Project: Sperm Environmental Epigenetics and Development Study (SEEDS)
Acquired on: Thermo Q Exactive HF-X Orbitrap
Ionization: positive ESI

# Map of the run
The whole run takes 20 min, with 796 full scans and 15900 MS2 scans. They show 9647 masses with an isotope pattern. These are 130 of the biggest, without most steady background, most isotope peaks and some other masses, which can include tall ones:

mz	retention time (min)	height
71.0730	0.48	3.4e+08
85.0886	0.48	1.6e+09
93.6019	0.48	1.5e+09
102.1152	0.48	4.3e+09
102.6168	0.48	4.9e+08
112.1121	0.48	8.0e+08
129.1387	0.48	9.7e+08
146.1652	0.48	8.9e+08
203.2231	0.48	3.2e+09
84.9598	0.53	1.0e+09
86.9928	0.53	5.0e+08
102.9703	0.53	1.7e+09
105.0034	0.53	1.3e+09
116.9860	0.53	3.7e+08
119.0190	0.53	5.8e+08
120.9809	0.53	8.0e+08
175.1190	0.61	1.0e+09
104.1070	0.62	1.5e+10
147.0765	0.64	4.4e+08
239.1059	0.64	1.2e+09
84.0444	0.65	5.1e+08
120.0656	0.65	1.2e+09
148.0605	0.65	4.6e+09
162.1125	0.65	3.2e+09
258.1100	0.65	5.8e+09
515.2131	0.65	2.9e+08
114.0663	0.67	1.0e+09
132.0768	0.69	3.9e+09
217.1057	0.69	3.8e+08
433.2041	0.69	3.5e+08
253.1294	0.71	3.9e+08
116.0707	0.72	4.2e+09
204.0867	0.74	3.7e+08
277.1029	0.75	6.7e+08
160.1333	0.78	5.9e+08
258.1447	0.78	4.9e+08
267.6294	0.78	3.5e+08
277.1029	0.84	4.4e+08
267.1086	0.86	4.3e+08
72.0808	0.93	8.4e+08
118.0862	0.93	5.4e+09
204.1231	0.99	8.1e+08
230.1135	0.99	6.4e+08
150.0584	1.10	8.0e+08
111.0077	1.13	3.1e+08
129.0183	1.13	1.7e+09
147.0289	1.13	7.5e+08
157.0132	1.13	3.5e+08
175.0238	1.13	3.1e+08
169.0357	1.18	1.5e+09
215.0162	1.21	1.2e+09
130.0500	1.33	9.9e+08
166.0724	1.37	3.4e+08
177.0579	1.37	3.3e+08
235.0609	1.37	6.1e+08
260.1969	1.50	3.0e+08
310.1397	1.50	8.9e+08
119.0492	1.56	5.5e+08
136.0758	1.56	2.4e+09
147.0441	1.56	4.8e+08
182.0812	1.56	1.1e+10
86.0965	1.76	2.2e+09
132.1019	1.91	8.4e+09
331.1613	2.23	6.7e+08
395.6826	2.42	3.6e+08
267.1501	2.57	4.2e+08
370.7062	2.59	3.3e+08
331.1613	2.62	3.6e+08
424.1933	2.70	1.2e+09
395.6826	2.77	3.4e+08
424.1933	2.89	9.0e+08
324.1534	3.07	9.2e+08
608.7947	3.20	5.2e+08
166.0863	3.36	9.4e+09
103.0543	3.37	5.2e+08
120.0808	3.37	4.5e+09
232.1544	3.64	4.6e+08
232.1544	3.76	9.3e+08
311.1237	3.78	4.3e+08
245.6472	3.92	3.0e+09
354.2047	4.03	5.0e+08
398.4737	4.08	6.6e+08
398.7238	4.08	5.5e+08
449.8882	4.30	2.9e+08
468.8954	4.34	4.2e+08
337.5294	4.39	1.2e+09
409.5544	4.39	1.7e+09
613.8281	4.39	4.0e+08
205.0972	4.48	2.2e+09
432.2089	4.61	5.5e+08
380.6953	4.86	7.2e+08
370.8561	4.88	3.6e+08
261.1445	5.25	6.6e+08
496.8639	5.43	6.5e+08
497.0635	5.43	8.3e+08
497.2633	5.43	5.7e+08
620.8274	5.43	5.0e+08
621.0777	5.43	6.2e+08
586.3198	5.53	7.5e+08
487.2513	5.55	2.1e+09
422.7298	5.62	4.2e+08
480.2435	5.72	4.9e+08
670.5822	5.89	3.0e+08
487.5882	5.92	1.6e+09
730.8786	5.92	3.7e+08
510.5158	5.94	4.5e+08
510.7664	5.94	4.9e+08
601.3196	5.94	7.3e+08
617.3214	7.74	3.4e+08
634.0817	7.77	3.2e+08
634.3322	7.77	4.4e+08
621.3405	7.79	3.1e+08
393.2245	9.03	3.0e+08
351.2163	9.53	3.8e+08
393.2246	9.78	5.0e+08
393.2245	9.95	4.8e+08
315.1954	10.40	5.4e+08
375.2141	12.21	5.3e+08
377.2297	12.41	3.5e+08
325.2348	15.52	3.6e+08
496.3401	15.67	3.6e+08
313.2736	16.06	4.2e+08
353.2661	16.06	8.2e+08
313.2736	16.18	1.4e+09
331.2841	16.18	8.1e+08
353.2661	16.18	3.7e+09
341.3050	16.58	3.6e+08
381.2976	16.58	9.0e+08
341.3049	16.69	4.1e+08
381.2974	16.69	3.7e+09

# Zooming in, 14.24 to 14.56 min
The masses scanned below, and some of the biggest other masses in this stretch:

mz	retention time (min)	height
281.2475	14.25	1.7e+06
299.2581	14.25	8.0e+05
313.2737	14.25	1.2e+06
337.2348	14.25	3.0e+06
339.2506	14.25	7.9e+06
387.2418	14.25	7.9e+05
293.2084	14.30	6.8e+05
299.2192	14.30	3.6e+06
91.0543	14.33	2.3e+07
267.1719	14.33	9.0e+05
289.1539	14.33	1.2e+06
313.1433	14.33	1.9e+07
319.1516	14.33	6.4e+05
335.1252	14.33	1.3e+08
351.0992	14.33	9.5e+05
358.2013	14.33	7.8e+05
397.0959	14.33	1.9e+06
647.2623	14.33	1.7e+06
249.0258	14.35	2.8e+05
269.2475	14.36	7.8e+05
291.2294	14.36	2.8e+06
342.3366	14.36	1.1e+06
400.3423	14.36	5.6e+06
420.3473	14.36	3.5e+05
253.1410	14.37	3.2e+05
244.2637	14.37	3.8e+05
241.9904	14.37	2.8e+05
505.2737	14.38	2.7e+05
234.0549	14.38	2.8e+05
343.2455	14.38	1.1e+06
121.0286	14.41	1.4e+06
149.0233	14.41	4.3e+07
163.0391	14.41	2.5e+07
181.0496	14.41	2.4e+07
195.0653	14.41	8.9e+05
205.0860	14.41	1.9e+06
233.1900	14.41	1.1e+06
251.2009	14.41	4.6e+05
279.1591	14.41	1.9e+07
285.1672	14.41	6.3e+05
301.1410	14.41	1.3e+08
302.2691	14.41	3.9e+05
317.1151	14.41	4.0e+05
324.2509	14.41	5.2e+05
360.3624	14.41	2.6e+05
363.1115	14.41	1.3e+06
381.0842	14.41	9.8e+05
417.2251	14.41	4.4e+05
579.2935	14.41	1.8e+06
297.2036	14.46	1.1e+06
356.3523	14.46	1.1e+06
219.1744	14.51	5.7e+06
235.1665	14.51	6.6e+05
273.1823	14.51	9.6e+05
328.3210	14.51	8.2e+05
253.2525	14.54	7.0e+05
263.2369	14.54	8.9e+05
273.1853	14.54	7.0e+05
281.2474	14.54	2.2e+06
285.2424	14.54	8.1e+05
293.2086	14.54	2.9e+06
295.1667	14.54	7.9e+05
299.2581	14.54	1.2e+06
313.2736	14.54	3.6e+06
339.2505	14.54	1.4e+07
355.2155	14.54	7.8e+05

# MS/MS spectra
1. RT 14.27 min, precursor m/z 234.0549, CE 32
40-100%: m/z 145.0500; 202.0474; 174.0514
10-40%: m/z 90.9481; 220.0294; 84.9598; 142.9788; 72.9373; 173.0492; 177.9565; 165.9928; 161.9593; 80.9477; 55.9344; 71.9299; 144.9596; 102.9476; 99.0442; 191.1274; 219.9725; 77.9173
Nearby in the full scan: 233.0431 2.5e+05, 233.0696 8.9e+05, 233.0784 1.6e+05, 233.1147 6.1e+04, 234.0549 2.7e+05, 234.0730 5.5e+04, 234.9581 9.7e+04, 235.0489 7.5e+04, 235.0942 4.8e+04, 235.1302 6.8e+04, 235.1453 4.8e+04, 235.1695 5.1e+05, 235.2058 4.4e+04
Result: Precursor loses C5H8 to 165.9928. Fragments with one fitting formula: 145.0500 C6H9O4+, 99.0442 C5H7O2+.

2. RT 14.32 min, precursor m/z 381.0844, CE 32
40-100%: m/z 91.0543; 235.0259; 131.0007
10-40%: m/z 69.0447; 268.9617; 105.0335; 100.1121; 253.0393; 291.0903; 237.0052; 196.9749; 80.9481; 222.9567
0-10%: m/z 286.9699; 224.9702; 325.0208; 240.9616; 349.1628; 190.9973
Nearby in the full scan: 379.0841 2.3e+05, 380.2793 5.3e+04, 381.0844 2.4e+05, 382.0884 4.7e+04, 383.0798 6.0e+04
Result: Precursor loses C6H10O4 to 235.0259. Fragments with one fitting formula: 100.1121 C6H14N+, 91.0543 C7H7+, 69.0447 C3H5N2+.

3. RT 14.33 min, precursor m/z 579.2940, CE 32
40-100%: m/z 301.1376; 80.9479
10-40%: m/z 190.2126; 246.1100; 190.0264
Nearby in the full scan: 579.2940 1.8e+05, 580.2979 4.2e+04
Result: Ion formula probably C32H44NaO8+. A better scan would help confirm this. Some main peaks are unassigned, so the spectrum may be mixed.

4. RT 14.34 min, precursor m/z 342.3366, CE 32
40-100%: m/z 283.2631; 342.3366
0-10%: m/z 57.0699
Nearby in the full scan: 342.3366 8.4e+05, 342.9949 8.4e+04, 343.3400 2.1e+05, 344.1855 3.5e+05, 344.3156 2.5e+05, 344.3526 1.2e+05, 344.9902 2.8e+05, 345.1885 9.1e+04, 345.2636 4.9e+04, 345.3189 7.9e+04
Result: Tentatively hexadecanoylcholine, CCCCCCCCCCCCCCCC(=O)OCC[N+](C)(C)C or a related isomer (C21H44NO2, [M]+). Confidence 0.52. Likely class: Organonitrogen compounds.
Possible structures for C21H44NO2 [M]+ (probability): hexadecanoylcholine, CCCCCCCCCCCCCCCC(=O)OCC[N+](C)(C)C: 0.41; something else: 0.59
Peaks: 342.3366: precursor; 283.2631: C18H35O2+ (loss of C3H9N)

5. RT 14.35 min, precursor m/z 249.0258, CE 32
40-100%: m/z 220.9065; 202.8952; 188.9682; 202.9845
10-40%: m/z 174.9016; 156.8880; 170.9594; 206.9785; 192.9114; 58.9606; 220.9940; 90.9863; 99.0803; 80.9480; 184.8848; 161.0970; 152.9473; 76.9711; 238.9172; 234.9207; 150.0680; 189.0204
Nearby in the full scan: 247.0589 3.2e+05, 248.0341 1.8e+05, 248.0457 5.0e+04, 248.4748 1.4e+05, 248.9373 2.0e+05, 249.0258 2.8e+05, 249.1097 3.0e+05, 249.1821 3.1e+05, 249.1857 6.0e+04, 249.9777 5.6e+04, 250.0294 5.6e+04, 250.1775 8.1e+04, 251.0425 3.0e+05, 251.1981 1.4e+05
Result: Reads as inorganic or metal-containing ion. Confidence 0.80. The spectrum may be mixed.

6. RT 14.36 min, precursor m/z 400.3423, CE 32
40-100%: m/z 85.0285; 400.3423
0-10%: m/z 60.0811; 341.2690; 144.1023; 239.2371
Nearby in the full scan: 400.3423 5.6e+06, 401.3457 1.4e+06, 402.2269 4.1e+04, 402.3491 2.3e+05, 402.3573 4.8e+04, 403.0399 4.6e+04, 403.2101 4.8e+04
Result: Composition C23H46NO4+; not identified further. Confidence 1.00.
Peaks: 400.3423: precursor; 341.2690: C20H37O4+ (loss of C3H9N); 85.0285: C4H5O2+; 60.0811: C3H10N+

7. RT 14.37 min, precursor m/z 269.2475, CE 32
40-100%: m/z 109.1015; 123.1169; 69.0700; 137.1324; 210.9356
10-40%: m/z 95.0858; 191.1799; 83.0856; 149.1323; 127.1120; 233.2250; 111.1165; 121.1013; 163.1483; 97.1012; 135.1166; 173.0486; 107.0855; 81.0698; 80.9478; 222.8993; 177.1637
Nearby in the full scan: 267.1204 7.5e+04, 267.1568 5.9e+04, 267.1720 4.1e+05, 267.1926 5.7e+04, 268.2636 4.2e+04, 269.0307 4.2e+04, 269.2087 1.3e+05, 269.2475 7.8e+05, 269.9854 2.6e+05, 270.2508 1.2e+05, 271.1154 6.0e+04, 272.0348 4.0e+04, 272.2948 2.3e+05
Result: Composition C17H33O2+; not identified further. Confidence 1.00.
Peaks: 191.1799: C14H23+; 137.1324: C10H17+; 135.1166: C10H15+; 127.1120: C8H15O+; 123.1169: C9H15+; 121.1013: C9H13+; 111.1165: C8H15+; 109.1015: C8H13+; 107.0855: C8H11+; 97.1012: C7H13+; 95.0858: C7H11+; 83.0856: C6H11+; 81.0698: C6H9+; 69.0700: C5H9+

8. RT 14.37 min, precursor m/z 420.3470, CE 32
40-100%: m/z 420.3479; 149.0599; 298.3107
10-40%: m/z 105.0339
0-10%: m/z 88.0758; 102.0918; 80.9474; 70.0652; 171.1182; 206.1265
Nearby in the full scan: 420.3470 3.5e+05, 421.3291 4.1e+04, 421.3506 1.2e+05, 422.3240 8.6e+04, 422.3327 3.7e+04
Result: Likely formula C26H45NO3 ([M+H]+, ion C26H46NO3+). Confidence 0.87. Likely class: Benzene and substituted derivatives.
Possible structures for C26H45NO3 [M+H]+ (probability): CCCCCCCCCCCCCCCN(CCO)CCOC(=O)c1ccccc1 (in silico): 0.23; something else: 0.77
Peaks: 420.3479: precursor; 298.3107: C19H40NO+; 149.0599: C9H9O2+; 105.0339: C7H5O+; 102.0918: C5H12NO+; 88.0758: C4H10NO+

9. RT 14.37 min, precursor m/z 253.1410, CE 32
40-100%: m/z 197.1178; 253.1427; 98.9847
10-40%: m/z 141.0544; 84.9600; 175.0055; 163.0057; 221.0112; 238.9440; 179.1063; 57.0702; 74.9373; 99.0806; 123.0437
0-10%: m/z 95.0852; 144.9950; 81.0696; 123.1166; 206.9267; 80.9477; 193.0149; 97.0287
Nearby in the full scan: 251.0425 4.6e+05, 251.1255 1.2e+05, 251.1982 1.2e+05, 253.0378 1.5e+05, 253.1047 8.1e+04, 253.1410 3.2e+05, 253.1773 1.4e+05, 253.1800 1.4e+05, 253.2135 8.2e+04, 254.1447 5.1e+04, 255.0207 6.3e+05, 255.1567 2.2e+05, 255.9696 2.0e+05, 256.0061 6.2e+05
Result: Ion formula probably C12H22NaO4+. This spectrum alone may not be enough to confirm it. Confidence 0.63. The spectrum may be mixed.
Peaks: 253.1427: precursor; 197.1178: C11H17O3+; 179.1063: C11H15O2+; 141.0544: C7H9O3+; 123.1166: C9H15+; 123.0437: C7H7O2+; 99.0806: C6H11O+; 97.0287: C5H5O2+; 95.0852: C7H11+; 81.0696: C6H9+; 57.0702: C4H9+

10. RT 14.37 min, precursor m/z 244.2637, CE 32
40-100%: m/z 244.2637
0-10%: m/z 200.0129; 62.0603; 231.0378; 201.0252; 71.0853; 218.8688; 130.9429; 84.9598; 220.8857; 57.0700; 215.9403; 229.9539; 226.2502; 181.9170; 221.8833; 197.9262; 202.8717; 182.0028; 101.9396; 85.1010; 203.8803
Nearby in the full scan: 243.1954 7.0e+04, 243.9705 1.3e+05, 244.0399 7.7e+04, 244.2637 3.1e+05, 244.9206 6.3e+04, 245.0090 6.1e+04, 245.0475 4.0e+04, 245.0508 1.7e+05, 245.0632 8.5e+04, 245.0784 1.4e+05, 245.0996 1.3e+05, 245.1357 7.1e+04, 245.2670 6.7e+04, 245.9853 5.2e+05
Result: Likely formula C15H33NO ([M+H]+, ion C15H34NO+). The spectrum may be mixed.

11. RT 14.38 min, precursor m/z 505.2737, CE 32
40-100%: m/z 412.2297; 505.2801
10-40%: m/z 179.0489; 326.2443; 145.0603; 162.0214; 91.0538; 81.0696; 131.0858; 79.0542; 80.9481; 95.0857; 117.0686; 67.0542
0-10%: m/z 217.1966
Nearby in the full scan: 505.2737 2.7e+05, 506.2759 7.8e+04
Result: Fragments with one fitting formula: 145.0603 C5H9N2O3+, 131.0858 C10H11+, 95.0857 C7H11+, 91.0538 C7H7+, 81.0696 C6H9+, 79.0542 C6H7+, 67.0542 C5H7+. Candidate ion formulas, none certain: C27H41N2O5S+, score 0.14.

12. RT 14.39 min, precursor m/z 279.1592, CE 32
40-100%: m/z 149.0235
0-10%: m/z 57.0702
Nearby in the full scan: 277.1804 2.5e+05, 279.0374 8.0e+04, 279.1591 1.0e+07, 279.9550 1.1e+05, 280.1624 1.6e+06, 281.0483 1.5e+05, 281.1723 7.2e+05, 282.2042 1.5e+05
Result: Tentatively Dibutyl phthalate, CCCCOC(=O)c1ccccc1C(=O)OCCCC or a related isomer (C16H22O4, [M+H]+). Confidence 0.52.
Possible structures for C16H22O4 [M+H]+ (probability): Dibutyl phthalate, CCCCOC(=O)c1ccccc1C(=O)OCCCC: 0.47; Diisobutyl phthalate, CC(C)COC(=O)c1ccccc1C(=O)OCC(C)C: 0.09; Octyl hydrogen phthalate, CCCCCCCCOC(=O)c1ccccc1C(=O)O: 0.06; Butyl isobutyl phthalate, CCCCOC(=O)c1ccccc1C(=O)OCC(C)C: 0.05; something else: 0.33
Peaks: 149.0235: C8H5O3+

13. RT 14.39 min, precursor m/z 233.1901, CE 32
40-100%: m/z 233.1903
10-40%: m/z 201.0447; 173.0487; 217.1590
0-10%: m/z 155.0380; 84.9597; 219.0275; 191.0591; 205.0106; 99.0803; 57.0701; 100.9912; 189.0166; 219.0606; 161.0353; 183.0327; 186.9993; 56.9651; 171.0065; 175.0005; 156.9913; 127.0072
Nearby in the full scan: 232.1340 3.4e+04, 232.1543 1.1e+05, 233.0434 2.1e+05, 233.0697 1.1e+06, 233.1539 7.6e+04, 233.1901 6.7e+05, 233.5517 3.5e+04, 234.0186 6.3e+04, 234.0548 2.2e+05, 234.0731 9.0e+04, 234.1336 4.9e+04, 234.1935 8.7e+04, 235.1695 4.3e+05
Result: Fragments with one fitting formula: 99.0803 C6H11O+, 57.0701 C4H9+. The spectrum may be mixed.

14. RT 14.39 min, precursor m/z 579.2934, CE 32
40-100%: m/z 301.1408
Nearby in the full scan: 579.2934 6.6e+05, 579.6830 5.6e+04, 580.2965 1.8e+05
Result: Elutes with scan 12, and the two masses fit one molecule, C16H22O4, as [M+H]+ there and [2M+Na]+ here. The ion is then C32H44NaO8+.
Peaks: 301.1408: C16H22NaO4+

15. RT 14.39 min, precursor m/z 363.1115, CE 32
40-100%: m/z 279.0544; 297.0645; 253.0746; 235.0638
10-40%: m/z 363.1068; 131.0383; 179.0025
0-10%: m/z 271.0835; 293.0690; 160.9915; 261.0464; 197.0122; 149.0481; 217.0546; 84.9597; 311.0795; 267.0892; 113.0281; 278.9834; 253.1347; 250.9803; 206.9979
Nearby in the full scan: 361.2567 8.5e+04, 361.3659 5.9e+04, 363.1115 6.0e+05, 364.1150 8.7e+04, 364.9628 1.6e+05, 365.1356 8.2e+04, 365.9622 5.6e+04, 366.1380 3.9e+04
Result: Reads as metal adduct ion. Confidence 0.61.

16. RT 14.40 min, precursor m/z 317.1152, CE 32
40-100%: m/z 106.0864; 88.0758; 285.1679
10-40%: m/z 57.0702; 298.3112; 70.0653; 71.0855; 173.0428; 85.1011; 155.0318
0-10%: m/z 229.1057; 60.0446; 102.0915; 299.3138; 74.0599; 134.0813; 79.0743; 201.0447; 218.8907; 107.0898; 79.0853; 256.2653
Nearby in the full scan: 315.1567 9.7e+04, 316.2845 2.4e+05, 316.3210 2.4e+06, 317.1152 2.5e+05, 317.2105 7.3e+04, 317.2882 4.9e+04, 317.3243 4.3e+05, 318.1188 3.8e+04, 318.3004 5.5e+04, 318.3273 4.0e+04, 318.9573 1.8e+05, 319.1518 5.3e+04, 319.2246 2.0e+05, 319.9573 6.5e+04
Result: Elutes with scan 12, and the two masses fit one molecule, C16H22O4, as [M+H]+ there and [M+K]+ here. Going by this scan only: Fragments with one fitting formula: 134.0813 C5H12NO3+, 106.0864 C4H12NO2+, 102.0915 C5H12NO+, 88.0758 C4H10NO+, 85.1011 C6H13+, 74.0599 C3H8NO+, 71.0855 C5H11+, 70.0653 C4H8N+, 60.0446 C2H6NO+, 57.0702 C4H9+. The spectrum may be mixed.

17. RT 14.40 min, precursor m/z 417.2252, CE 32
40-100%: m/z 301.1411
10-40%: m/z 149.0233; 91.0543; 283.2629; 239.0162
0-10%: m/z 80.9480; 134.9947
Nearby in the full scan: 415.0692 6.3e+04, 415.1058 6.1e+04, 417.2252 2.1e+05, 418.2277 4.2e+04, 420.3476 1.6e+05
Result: Likely formula C22H34O6 ([M+Na]+, ion C22H34NaO6+). Confidence 0.76.
Peaks: 301.1411: C16H22NaO4+; 149.0233: C8H5O3+; 91.0543: C7H7+

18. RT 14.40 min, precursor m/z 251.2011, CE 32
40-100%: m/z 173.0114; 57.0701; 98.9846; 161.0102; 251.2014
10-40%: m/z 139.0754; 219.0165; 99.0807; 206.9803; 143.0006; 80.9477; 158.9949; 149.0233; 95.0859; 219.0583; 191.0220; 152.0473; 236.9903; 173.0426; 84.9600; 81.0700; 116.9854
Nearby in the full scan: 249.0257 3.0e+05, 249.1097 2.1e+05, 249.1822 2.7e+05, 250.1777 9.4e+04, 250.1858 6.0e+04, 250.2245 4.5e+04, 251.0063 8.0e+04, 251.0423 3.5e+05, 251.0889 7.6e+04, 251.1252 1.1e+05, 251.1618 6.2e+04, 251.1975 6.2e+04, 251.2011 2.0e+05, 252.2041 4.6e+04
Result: Fragments with one fitting formula: 99.0807 C6H11O+, 95.0859 C7H11+, 81.0700 C6H9+, 57.0701 C4H9+. The spectrum may be mixed.

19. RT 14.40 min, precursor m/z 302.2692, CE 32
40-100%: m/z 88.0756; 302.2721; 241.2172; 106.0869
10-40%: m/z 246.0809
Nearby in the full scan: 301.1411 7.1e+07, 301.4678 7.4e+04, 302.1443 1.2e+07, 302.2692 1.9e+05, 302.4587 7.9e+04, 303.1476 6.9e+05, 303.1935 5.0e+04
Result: Composition C17H36NO3+; not identified further. Confidence 0.96.
Possible structures for C17H35NO3 [M+H]+ (probability): N,N-bis(2-hydroxyethyl)tridecanamide, CCCCCCCCCCCCC(=O)N(CCO)CCO: 0.12; something else: 0.88
Peaks: 302.2721: precursor; 241.2172: C15H29O2+ (loss of C2H7NO); 106.0869: C4H12NO2+; 88.0756: C4H10NO+

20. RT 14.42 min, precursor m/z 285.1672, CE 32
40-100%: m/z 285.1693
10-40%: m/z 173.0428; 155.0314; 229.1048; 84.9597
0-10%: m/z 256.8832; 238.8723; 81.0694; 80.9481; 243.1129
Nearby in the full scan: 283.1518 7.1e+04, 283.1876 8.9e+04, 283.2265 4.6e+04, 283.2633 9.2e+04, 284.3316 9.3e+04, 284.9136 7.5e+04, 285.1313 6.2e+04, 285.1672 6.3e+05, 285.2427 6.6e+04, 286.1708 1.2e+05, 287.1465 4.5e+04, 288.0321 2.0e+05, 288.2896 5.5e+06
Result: Precursor loses C4H8 to 229.1048. Fragments with one fitting formula: 81.0694 C6H9+. Candidate ion formulas, none certain: C13H26NaO5+, score 0.15.

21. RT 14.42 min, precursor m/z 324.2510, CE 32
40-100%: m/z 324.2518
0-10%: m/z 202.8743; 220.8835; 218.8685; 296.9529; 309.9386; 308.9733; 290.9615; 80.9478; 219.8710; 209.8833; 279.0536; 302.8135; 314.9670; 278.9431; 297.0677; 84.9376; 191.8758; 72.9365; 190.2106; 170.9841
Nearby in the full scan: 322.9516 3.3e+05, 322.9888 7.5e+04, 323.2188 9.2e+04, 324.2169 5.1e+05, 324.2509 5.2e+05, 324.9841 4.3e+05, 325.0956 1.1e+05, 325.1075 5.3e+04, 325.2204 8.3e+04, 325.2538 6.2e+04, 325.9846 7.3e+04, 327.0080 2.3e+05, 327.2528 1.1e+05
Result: Composition C17H35NNaO3+; not identified further. This ion alone may not settle the call. The spectrum may be mixed.

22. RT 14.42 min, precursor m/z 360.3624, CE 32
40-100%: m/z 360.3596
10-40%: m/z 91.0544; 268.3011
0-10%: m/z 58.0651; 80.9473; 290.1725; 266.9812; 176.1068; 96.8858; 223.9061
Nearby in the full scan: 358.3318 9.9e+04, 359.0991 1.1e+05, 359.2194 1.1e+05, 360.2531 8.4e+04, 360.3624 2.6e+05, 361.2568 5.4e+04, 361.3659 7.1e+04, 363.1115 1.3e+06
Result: Candidate ion formulas, none certain: C25H46N+, score 0.88. Under C25H46N+: assigned ions: 268.3011 C18H38N+, 91.0544 C7H7+, 58.0651 C3H8N+.

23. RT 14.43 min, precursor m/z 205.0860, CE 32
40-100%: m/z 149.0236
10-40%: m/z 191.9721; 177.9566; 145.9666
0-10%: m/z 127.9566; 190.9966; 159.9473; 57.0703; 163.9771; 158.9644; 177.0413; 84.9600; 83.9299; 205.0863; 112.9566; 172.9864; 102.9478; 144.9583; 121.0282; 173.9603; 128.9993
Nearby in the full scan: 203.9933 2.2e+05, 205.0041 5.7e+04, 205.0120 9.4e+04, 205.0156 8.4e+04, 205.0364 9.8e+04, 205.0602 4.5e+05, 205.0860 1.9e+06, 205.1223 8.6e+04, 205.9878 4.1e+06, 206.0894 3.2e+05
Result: Composition C12H13O3+; not identified further. Confidence 0.98.
Possible structures for C12H14O4 [M+H-H2O]+ (probability): Diethyl phthalate, CCOC(=O)c1ccccc1C(=O)OCC: 0.11; Monobutyl phthalate, CCCCOC(=O)c1ccccc1C(=O)O: 0.08; something else: 0.81
Peaks: 205.0863: precursor; 149.0236: C8H5O3+ (loss of C4H8); 57.0703: C4H9+

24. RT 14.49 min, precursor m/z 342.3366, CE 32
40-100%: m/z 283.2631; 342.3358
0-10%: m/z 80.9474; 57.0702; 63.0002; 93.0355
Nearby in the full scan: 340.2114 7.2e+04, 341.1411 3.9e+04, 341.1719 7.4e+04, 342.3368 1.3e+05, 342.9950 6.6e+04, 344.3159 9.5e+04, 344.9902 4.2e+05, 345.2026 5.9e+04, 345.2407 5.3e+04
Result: Tentatively hexadecanoylcholine, CCCCCCCCCCCCCCCC(=O)OCC[N+](C)(C)C or a related isomer (C21H44NO2, [M]+). Confidence 0.52. Likely class: Organonitrogen compounds.
Possible structures for C21H44NO2 [M]+ (probability): hexadecanoylcholine, CCCCCCCCCCCCCCCC(=O)OCC[N+](C)(C)C: 0.41; something else: 0.59
Peaks: 342.3358: precursor; 283.2631: C18H35O2+ (loss of C3H9N)

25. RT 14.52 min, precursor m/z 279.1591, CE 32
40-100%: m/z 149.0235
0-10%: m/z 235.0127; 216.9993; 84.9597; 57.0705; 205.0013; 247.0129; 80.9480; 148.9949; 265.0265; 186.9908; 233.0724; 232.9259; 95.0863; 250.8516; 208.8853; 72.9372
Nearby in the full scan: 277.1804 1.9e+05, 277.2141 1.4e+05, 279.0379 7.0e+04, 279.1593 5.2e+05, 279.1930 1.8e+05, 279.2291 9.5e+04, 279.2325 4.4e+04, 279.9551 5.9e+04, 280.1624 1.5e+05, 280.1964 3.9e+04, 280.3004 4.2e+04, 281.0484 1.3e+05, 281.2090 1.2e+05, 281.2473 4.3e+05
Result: Likely formula C16H22O4 ([M+H]+, ion C16H23O4+). Confidence 0.90.
Possible structures for C16H22O4 [M+H]+ (probability): Dibutyl phthalate, CCCCOC(=O)c1ccccc1C(=O)OCCCC: 0.36; O=C1CCC2(CC1)OOC1(O2)C2CC3CC(C2)CC1C3: 0.17; Butyl isobutyl phthalate, CCCCOC(=O)c1ccccc1C(=O)OCC(C)C: 0.07; Diisobutyl phthalate, CC(C)COC(=O)c1ccccc1C(=O)OCC(C)C: 0.05; Octyl hydrogen phthalate, CCCCCCCCOC(=O)c1ccccc1C(=O)O: 0.05; something else: 0.30
Peaks: 149.0235: C8H5O3+

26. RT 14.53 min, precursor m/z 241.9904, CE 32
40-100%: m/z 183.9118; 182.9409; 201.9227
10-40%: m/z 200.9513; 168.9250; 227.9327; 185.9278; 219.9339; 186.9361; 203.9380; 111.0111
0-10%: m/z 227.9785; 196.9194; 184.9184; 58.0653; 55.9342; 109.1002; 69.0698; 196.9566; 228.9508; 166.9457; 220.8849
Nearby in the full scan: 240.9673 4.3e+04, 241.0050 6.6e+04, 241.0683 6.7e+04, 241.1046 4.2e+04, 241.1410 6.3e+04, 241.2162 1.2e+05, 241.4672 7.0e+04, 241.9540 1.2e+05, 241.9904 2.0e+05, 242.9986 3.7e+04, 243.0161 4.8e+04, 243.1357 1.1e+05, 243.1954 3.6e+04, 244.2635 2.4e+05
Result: Reads as inorganic or metal-containing ion. Confidence 0.80.

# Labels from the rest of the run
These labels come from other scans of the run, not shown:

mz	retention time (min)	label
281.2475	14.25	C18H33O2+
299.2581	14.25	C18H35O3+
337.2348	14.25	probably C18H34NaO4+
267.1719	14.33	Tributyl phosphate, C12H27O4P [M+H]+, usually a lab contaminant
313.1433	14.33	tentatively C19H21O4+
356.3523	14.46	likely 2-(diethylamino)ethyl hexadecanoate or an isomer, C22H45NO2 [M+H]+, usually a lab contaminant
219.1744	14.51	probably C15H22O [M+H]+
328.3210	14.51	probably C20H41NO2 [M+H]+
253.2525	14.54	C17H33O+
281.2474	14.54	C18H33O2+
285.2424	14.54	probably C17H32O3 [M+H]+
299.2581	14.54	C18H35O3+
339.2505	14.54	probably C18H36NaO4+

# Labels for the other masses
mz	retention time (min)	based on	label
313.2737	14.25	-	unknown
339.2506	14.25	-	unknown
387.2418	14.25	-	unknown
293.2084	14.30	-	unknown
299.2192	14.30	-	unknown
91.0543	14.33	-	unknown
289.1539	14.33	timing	probably [M+Na]+ of the molecule that gives 267.1719 (Tributyl phosphate), usually a lab contaminant
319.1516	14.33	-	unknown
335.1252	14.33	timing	probably [M+Na]+ of the molecule that gives 313.1433 (tentatively C19H20O4)
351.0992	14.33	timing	probably [M+K]+ of the molecule that gives 313.1433 (tentatively C19H20O4)
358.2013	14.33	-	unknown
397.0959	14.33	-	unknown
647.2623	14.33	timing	probably [2M+Na]+ of the molecule that gives 313.1433 (tentatively C19H20O4)
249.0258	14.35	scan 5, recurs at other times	probably an inorganic or metal-containing ion (perhaps background, or a peak's tail)
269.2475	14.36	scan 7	C17H33O2+
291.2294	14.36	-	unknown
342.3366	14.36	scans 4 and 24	tentatively hexadecanoylcholine or an isomer, C21H44NO2 [M]+
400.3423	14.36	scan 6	C23H46NO4+
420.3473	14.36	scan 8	probably C26H45NO3 [M+H]+
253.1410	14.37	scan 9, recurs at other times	tentatively C12H22NaO4+ (the spectrum may be mixed) (perhaps background, or a peak's tail)
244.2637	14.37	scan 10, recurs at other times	probably C15H33NO [M+H]+ (the spectrum may be mixed) (perhaps background, or a peak's tail)
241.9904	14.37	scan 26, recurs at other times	probably an inorganic or metal-containing ion (perhaps background, or a peak's tail)
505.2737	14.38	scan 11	unknown
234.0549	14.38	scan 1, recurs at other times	unknown (perhaps background, or a peak's tail)
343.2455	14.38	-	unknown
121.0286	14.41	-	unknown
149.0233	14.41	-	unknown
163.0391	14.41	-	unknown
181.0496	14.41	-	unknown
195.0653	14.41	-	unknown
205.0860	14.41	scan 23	C12H13O3+
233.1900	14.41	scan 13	unknown
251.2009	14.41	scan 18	unknown
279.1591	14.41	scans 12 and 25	tentatively Dibutyl phthalate or an isomer, C16H22O4 [M+H]+, usually a lab contaminant
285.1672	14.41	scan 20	unknown
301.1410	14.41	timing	probably [M+Na]+ of the molecule that gives 279.1591 (tentatively Dibutyl phthalate or an isomer), usually a lab contaminant
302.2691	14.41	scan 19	C17H36NO3+
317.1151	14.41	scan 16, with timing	probably [M+K]+ of the molecule that gives 279.1591 (tentatively Dibutyl phthalate or an isomer), usually a lab contaminant
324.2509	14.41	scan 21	probably C17H35NNaO3+ (the spectrum may be mixed)
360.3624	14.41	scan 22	unknown
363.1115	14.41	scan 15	probably a metal adduct ion
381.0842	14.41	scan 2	unknown
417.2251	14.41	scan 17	probably C22H34O6 [M+Na]+
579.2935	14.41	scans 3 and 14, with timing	probably [2M+Na]+ of the molecule that gives 279.1591 (tentatively Dibutyl phthalate or an isomer), usually a lab contaminant
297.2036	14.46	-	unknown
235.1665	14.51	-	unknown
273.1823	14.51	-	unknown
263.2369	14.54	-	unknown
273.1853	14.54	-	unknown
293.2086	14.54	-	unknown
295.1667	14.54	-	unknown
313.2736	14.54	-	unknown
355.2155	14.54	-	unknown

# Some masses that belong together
- At 14.33 min, 2 masses probably come from one molecule, Tributyl phosphate (C12H27O4P), usually a lab contaminant: 267.1719 [M+H]+ and 289.1539 [M+Na]+.
- At 14.33 min, 4 masses probably come from one molecule, C19H20O4: 313.1433 [M+H]+, 335.1252 [M+Na]+, 351.0992 [M+K]+ and 647.2623 [2M+Na]+.
- At 14.41 min, 4 masses probably come from one molecule, tentatively Dibutyl phthalate or an isomer (C16H22O4), usually a lab contaminant: 279.1591 [M+H]+, 301.1410 [M+Na]+, 317.1151 [M+K]+ and 579.2935 [2M+Na]+.